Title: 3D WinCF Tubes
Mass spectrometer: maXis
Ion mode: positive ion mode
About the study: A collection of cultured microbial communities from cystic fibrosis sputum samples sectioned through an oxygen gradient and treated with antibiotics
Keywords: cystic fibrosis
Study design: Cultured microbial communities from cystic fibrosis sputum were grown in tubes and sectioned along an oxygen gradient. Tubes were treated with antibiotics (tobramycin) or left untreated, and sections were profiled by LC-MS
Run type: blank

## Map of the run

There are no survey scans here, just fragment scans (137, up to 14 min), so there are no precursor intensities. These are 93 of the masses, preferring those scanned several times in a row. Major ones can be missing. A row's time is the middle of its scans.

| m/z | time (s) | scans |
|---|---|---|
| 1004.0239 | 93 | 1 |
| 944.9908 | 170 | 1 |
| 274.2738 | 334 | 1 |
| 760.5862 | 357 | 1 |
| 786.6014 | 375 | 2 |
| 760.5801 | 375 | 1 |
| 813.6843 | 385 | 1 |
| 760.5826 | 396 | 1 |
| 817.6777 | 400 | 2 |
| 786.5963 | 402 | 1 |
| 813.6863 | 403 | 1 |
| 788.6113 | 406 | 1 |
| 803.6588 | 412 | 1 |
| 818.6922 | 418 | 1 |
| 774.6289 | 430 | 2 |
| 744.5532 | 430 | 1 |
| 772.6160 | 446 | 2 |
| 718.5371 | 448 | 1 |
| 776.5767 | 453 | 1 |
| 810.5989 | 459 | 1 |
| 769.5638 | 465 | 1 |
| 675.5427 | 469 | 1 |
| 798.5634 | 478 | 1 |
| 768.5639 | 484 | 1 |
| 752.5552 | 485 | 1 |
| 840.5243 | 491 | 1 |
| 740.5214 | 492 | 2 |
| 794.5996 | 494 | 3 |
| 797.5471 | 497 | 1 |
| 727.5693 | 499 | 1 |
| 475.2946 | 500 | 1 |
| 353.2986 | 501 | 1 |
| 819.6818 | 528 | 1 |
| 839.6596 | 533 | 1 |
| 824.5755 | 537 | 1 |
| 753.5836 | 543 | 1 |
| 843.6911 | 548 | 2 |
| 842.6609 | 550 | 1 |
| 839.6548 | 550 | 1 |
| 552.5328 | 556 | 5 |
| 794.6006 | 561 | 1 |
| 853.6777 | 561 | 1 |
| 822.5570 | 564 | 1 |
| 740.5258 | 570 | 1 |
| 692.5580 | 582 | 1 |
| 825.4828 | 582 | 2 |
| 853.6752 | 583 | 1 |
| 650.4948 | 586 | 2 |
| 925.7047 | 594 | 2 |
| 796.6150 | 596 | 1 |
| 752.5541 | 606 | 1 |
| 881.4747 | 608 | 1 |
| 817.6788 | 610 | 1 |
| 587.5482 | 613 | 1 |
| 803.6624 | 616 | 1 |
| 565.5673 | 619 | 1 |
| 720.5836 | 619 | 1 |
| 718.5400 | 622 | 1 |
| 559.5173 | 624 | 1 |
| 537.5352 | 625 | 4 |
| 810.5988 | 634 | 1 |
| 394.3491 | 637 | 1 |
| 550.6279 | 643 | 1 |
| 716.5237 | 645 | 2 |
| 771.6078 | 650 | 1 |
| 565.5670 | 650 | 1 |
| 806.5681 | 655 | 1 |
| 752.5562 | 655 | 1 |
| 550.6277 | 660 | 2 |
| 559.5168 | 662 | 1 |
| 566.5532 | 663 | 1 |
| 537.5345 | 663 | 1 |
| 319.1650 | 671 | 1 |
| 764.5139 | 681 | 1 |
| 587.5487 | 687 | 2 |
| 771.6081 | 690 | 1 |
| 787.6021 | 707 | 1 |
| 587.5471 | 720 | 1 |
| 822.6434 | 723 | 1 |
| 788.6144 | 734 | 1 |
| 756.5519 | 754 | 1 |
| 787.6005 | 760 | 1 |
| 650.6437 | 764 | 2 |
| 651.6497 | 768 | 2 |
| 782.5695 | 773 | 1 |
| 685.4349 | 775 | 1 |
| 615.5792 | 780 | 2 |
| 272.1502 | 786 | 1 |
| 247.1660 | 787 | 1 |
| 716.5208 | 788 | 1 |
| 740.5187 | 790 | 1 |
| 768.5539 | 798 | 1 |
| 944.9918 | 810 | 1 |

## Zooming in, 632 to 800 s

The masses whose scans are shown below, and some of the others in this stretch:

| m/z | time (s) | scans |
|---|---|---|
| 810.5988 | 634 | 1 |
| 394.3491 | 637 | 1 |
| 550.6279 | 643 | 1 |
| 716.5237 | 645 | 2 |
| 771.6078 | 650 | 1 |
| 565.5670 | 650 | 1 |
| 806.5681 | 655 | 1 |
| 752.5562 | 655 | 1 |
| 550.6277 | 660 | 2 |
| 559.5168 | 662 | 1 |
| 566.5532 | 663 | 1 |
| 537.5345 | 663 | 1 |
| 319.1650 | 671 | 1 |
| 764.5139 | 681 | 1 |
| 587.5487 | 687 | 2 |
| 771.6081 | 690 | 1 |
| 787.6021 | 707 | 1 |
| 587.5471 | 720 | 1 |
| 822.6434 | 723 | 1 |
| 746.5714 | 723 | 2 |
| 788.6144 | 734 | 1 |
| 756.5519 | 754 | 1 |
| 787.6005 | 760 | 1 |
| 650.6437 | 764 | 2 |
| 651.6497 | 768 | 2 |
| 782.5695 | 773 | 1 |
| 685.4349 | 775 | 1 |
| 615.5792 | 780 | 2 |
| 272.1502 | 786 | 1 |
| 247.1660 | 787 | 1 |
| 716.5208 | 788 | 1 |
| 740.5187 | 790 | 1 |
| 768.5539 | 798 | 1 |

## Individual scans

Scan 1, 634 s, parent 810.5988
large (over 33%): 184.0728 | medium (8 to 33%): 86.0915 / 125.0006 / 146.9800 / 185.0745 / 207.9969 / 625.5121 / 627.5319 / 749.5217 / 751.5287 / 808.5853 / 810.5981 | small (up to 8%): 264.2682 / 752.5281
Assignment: Probably PC 38:4, C46H84NO8P, as [M+H]+.
Peak formulas, by exact mass:
125.0006 = C2H6O4P+
264.2682 = C18H34N+
627.5319 = C41H71O4+
751.5287 = C43H76O8P+ (C3H9N lost)
810.5981 = C46H85NO8P+ (precursor)

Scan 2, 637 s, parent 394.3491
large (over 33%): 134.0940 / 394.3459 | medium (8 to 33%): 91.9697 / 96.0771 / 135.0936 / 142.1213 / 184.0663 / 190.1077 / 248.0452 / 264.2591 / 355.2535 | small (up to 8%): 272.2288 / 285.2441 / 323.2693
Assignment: Ion formula C28H44N+; adduct and structure open. A better scan would help confirm this. Much of the strong signal is not assigned to this ion.

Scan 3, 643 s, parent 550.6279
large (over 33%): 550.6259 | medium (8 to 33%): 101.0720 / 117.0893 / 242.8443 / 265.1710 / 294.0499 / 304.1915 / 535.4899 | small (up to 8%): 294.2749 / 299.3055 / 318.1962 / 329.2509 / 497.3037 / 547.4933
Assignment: Ion formula probably C38H80N+.

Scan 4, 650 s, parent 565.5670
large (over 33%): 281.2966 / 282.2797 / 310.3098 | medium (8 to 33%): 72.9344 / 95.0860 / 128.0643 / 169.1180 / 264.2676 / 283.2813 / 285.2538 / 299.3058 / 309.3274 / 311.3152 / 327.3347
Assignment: Tentatively N-[2-(hexadecanoylamino)ethyl]octadecanamide, CCCCCCCCCCCCCCCCCC(=O)NCCNC(=O)CCCCCCCCCCCCCCC or a related isomer (C36H72N2O2, [M+H]+). A better scan would help confirm this.
Peak formulas, by exact mass:
95.0860 = C7H11+
264.2676 = C18H34N+
281.2966 = C18H37N2+
282.2797 = C18H36NO+
285.2538 = C16H33N2O2+
299.3058 = C18H39N2O+
309.3274 = C20H41N2+
310.3098 = C20H40NO+
327.3347 = C20H43N2O+

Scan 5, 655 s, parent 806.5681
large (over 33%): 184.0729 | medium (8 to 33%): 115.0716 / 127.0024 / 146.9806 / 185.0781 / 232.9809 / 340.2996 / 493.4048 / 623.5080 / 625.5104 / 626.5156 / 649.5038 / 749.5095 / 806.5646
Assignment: Probably PC 38:6, C46H80NO8P, as [M+H]+.
Peak formulas, by exact mass:
127.0024 = C5H3O4+
340.2996 = C24H38N+
626.5156 = C40H68NO4+
749.5095 = C43H74O8P+ (C3H7N lost)
806.5646 = C46H81NO8P+ (precursor)

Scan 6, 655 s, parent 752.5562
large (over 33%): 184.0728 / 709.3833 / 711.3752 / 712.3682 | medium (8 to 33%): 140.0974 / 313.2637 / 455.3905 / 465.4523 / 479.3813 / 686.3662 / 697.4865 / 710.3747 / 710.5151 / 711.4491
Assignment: Ion formula probably C43H79NO7P+. Much of the strong signal is not assigned to this ion.

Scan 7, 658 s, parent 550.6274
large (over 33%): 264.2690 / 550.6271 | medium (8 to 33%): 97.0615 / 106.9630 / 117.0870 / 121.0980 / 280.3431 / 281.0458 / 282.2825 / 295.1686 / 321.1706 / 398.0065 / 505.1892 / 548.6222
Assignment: Ion formula probably C38H80N+. Much of the strong signal is not assigned to this ion.

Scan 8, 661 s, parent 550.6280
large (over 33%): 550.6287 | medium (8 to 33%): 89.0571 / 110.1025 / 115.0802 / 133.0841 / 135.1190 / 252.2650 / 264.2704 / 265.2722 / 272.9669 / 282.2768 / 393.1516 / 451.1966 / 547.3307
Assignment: Ion formula probably C38H80N+.

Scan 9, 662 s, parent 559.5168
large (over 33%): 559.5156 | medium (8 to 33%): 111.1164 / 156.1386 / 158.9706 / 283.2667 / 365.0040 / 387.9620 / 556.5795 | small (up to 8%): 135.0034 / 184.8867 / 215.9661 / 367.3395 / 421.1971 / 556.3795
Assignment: Ion formula probably C34H68N2NaO2+. This ion alone may not settle the call.

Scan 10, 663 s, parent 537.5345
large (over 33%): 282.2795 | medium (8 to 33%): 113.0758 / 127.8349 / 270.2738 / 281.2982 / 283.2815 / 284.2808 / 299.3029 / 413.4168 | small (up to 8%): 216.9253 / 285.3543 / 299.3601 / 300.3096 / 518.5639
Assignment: Ion formula probably C34H69N2O2+.
Peak formulas, by exact mass:
282.2795 = C18H36NO+
299.3029 = C18H39N2O+
Candidates for C34H68N2O2 [M+H]+, with the chance of each:
N-[2-(hexadecanoylamino)ethyl]hexadecanamide, CCCCCCCCCCCCCCCC(=O)NCCNC(=O)CCCCCCCCCCCCCCC 0.20
2-hexyl-N-[2-(2-hexyldecanoylamino)ethyl]decanamide, CCCCCCCCC(CCCCCC)C(=O)NCCNC(=O)C(CCCCCC)CCCCCCCC 0.03
something else 0.77

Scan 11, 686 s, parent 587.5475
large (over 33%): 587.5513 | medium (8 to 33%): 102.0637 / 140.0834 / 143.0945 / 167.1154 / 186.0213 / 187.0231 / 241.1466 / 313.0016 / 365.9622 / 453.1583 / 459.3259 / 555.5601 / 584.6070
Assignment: Ion formula C36H72N2NaO2+; adduct and structure open. This ion alone may not settle the call.

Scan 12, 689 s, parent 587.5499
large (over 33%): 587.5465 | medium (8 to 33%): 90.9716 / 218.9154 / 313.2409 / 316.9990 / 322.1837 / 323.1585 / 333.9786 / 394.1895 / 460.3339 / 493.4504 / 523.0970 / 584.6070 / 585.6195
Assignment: Ion formula probably C36H72N2NaO2+. This ion alone may not settle the call. Much of the strong signal is not assigned to this ion.

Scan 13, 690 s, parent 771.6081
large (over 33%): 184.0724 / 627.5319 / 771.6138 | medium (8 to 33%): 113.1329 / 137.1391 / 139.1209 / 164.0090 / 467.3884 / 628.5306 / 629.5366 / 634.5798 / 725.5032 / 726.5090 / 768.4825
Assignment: Small ions: 113.1329 C8H17+.

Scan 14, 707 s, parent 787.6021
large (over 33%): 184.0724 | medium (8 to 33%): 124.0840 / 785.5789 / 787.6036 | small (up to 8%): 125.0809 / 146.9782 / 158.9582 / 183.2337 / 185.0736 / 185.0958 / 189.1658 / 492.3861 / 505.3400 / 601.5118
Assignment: Ion formula probably C43H84N2O8P+.
Peak formulas, by exact mass:
158.9582 = C3N2O4P+
185.0958 = C13H13O+
505.3400 = C25H50N2O6P+

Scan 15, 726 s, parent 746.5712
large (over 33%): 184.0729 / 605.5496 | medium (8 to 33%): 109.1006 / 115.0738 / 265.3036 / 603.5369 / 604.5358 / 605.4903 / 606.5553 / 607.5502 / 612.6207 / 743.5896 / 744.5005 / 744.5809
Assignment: Ion formula probably C41H81NO8P+. Likely class: Glycerophospholipids.
Peak formulas, by exact mass:
109.1006 = C8H13+
115.0738 = C6H11O2+
603.5369 = C39H71O4+
604.5358 = C35H75NO4P+
605.4903 = C34H70O6P+
605.5496 = C39H73O4+

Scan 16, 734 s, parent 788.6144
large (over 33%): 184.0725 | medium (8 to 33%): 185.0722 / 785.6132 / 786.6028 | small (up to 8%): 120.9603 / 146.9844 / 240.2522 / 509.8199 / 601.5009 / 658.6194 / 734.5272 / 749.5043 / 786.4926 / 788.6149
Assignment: Probably PC 36:1, C44H86NO8P, as [M+H]+.
Peak formulas, by exact mass:
146.9844 = C4H4O4P+
658.6194 = C40H85NO3P+
788.6149 = C44H87NO8P+ (precursor)

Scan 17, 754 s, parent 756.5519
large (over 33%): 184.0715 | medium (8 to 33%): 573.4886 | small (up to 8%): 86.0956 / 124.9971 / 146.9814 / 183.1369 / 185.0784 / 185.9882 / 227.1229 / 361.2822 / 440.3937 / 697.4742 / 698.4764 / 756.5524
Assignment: Probably PC 34:3, C42H78NO8P, as [M+H]+.
Peak formulas, by exact mass:
86.0956 = C5H12N+
698.4764 = C38H69NO8P+ (C4H10 lost)
756.5524 = C42H79NO8P+ (precursor)

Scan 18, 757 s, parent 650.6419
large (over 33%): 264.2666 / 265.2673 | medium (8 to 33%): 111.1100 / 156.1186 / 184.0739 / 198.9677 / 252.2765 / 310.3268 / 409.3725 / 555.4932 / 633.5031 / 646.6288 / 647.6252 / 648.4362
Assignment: Probably Cer 42:1;O2, C42H83NO3, as [M+H]+.

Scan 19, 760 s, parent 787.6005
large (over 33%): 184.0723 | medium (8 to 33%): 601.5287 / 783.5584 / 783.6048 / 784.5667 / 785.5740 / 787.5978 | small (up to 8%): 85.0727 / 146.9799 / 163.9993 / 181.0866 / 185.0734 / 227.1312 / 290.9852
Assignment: Ion formula probably C43H84N2O8P+.
Peak formulas, by exact mass:
181.0866 = C10H13O3+
787.5978 = C43H84N2O8P+ (precursor)

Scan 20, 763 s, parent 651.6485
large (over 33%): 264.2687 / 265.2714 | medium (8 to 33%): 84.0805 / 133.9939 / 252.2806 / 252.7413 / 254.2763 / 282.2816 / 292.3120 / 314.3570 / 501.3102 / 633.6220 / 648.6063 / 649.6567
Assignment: Ion formula probably C42H84NO3+. What was isolated is the M+1 isotope of that ion.

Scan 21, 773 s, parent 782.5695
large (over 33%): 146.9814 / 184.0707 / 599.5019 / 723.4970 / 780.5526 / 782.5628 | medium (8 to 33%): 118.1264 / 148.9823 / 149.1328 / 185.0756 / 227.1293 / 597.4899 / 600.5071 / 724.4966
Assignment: Ion formula probably C44H81NO8P+. Likely class: Glycerophospholipids.
Peak formulas, by exact mass:
149.1328 = C11H17+
599.5019 = C39H67O4+
723.4970 = C41H72O8P+ (C3H9N lost)
782.5628 = C44H81NO8P+ (precursor)

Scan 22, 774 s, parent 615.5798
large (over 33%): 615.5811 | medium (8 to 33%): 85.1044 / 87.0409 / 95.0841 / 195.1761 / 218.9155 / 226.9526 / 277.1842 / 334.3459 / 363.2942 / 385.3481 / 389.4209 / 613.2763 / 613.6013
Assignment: Ion formula probably C38H76N2NaO2+. This ion alone may not settle the call.

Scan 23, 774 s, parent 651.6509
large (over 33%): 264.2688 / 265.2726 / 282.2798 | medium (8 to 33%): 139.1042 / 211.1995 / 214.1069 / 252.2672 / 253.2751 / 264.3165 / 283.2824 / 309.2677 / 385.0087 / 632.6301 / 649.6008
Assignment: Ion formula probably C42H84NO3+. What was isolated is the M+1 isotope of that ion.

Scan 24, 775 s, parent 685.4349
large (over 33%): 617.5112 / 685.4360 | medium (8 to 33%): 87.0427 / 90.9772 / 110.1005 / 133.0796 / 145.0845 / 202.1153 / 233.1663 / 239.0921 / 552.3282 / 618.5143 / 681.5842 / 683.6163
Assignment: Ion formula C42H63NaO4P+; adduct and structure open. This ion alone may not settle the call.

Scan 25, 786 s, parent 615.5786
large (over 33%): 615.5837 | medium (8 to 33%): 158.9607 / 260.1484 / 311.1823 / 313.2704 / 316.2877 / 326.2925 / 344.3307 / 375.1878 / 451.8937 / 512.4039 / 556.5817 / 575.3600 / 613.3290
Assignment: Ion formula probably C38H76N2NaO2+. This ion alone may not settle the call.

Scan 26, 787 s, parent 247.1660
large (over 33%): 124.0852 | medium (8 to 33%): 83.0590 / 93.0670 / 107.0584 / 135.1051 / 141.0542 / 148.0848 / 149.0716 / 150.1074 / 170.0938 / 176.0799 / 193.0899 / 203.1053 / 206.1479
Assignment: Ion formula probably C12H19N6+.
Peak formulas, by exact mass:
83.0590 = C4H7N2+
124.0852 = C6H10N3+

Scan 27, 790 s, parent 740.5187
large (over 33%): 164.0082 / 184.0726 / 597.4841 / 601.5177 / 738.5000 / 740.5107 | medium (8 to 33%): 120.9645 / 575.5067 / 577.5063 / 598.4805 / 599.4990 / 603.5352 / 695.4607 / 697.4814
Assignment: Ion formula probably C39H76NNaO8P+. Likely class: Glycerophospholipids.
Peak formulas, by exact mass:
164.0082 = C2H8NNaO4P+
599.4990 = C37H68NaO4+
695.4607 = C37H69NaO8P+ (C2H7N lost)
697.4814 = C37H71NaO8P+ (C2H5N lost)
740.5107 = C39H76NNaO8P+ (precursor)

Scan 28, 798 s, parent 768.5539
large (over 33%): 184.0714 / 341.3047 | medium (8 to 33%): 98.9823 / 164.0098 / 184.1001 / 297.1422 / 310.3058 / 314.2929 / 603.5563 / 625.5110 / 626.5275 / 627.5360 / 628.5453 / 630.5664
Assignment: Ion formula probably C43H79NO8P+. Likely class: Glycerophospholipids.
Peak formulas, by exact mass:
164.0098 = C4H7NO4P+
341.3047 = C21H41O3+
626.5275 = C37H73NO4P+
627.5360 = C41H71O4+

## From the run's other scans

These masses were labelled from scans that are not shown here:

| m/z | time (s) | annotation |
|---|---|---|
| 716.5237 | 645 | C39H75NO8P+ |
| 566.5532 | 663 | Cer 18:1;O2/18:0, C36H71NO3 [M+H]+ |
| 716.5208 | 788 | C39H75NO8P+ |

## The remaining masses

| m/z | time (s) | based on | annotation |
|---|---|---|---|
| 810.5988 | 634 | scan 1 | likely PC 38:4, C46H84NO8P [M+H]+ |
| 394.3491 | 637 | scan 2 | probably C28H44N+ (the spectrum may be mixed) |
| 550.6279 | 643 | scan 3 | tentatively C38H80N+ |
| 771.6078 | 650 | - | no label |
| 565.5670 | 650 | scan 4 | tentatively N-[2-(hexadecanoylamino)ethyl]octadecanamide or an isomer, C36H72N2O2 [M+H]+, usually a lab contaminant |
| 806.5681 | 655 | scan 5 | likely PC 38:6, C46H80NO8P [M+H]+ |
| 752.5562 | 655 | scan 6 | tentatively C43H79NO7P+ (the spectrum may be mixed) |
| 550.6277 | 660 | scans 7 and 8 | tentatively C38H80N+ (the spectrum may be mixed) |
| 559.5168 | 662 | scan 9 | tentatively C34H68N2NaO2+ |
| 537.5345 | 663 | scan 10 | tentatively C34H69N2O2+ |
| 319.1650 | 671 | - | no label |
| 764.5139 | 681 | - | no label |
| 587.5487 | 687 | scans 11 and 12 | probably C36H72N2NaO2+ |
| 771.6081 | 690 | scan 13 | no label |
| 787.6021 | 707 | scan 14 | tentatively C43H84N2O8P+ |
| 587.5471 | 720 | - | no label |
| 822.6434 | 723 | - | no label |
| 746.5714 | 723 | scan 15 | tentatively C41H81NO8P+ |
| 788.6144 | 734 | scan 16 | likely PC 36:1, C44H86NO8P [M+H]+ |
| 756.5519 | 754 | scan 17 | likely PC 34:3, C42H78NO8P [M+H]+ |
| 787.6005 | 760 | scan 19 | tentatively C43H84N2O8P+ |
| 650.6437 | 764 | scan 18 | likely Cer 42:1;O2, C42H83NO3 [M+H]+ |
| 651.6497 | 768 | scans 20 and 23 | perhaps an isotope peak of C42H84NO3+ |
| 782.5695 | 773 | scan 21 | tentatively C44H81NO8P+ |
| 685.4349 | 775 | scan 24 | probably C42H63NaO4P+ |
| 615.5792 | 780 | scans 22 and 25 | tentatively C38H76N2NaO2+ |
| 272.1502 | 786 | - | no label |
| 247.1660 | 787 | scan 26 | tentatively C12H19N6+ |
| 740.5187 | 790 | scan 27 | tentatively C39H76NNaO8P+ |
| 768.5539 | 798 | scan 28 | tentatively C43H79NO8P+ |